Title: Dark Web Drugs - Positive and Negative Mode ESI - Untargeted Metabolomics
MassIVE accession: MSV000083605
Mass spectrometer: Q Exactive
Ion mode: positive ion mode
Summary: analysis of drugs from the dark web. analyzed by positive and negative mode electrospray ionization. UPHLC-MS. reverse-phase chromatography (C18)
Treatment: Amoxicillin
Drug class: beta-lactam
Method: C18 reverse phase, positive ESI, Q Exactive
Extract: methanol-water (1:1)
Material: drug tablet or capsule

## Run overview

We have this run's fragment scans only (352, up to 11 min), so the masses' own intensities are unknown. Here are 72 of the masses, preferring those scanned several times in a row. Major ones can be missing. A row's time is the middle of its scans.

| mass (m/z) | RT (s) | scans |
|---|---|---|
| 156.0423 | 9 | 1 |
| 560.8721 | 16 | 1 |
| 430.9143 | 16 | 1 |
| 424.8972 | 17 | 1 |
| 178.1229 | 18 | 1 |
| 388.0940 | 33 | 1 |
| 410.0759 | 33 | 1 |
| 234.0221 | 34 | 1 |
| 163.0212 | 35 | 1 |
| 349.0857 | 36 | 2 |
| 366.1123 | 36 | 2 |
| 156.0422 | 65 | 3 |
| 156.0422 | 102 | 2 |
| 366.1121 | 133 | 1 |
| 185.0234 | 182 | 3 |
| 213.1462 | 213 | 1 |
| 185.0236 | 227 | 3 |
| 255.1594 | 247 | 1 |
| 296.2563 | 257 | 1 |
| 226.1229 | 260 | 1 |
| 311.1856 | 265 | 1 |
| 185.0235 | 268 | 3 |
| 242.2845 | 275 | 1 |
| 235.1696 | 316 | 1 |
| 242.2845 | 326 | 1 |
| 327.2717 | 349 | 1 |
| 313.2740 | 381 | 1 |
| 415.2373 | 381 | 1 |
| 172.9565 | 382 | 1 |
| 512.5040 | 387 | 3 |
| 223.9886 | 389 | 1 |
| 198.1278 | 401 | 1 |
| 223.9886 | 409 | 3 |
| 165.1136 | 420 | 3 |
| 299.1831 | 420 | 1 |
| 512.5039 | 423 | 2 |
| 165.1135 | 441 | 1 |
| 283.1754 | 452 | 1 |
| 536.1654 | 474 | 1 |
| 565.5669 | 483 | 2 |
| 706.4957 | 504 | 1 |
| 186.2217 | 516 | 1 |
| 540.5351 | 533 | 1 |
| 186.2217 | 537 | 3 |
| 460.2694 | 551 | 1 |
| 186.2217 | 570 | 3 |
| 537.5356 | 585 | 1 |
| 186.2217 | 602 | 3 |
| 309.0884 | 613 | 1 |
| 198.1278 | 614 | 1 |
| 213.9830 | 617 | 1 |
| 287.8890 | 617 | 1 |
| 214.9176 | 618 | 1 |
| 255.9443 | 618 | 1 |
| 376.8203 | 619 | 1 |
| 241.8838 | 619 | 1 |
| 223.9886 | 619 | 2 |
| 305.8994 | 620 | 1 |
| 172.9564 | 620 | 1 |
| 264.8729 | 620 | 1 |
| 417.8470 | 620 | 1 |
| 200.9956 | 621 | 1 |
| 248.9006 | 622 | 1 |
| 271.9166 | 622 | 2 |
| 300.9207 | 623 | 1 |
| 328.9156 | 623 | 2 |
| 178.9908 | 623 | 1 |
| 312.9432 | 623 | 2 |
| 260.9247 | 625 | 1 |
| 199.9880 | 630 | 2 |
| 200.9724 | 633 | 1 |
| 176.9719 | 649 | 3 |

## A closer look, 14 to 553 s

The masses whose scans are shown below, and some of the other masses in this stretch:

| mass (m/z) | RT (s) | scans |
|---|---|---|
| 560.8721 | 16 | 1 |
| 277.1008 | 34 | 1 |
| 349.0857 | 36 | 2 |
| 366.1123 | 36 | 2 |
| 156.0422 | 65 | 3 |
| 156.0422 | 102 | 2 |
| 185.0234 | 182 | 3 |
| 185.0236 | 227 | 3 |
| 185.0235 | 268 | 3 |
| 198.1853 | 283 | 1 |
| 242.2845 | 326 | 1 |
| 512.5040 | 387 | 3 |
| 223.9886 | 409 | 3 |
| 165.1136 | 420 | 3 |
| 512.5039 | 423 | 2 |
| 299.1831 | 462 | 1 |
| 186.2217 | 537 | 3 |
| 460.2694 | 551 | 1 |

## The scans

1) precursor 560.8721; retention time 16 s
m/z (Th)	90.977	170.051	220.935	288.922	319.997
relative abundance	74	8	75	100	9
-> Reads as inorganic or metal-containing ion.

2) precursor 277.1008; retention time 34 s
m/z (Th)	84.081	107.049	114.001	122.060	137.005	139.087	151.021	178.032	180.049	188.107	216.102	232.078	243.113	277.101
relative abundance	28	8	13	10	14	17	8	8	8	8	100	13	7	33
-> C14H17N2O2S+; most likely C14H16N2O2S as [M+H]+. No structure assigned.
Peak formulas, by exact mass: m/z 84.081 C5H10N+; m/z 107.049 C7H7O+; m/z 114.001 C4H4NOS+; m/z 122.060 C7H8NO+; m/z 137.005 C7H5OS+; m/z 139.087 C7H11N2O+; m/z 151.021 C8H7OS+; m/z 178.032 C9H8NOS+ (C5H9NO lost); m/z 180.049 C9H10NOS+ (C5H7NO lost); m/z 188.107 C12H14NO+ (C2H3NOS lost); m/z 216.102 C13H14NO2+ (CH3NS lost); m/z 232.078 C13H14NOS+ (CH3NO lost); m/z 243.113 C14H15N2O2+ (H2S lost); m/z 277.101 precursor

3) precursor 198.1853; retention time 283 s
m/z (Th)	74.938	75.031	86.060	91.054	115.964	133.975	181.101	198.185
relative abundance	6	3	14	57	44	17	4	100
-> Tentatively N-Octyl-2-pyrrolidone, CCCCCCCCN1CCCC1=O (C12H23NO, [M+H]+).
Peak formulas, by exact mass: m/z 86.060 C4H8NO+; m/z 91.054 C7H7+; m/z 198.185 precursor
Chance of each structure for C12H23NO [M+H]+: N-Octyl-2-pyrrolidone, CCCCCCCCN1CCCC1=O 0.68; N-octylbut-2-enamide, CC=CC(=O)NCCCCCCCC 0.04; none of these 0.28

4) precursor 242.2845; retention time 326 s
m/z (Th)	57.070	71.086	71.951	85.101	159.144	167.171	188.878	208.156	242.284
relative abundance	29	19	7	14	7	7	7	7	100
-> The ion is C16H36N+. Class: Organonitrogen compounds. A better scan would help confirm this.
Peak formulas, by exact mass: m/z 57.070 C4H9+; m/z 71.086 C5H11+; m/z 85.101 C6H13+; m/z 242.284 precursor

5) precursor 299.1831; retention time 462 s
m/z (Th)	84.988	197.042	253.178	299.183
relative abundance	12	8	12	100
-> Best ion formula, uncertain: C14H28NaO5+.

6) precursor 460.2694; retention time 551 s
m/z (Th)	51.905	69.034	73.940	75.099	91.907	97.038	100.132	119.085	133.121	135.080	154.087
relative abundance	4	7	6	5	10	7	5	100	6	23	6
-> Unknown.

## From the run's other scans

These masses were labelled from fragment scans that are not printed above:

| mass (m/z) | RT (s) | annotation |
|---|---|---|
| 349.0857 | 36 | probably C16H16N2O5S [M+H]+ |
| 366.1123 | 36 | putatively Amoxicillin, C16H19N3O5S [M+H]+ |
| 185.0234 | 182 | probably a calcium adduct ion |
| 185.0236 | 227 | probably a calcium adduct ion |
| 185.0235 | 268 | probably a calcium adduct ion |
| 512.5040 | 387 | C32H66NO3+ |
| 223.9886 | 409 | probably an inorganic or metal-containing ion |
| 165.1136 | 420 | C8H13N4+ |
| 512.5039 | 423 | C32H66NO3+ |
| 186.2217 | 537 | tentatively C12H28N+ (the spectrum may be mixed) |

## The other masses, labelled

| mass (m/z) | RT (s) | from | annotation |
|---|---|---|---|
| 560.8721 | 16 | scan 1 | probably an inorganic or metal-containing ion |
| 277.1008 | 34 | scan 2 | probably C14H16N2O2S [M+H]+ |
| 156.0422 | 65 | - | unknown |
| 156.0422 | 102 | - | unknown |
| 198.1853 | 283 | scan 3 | tentatively N-Octyl-2-pyrrolidone, C12H23NO [M+H]+, usually a lab contaminant |
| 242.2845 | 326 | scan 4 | probably C16H36N+ |
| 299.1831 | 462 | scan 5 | tentatively C14H28NaO5+ |
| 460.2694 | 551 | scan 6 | unknown |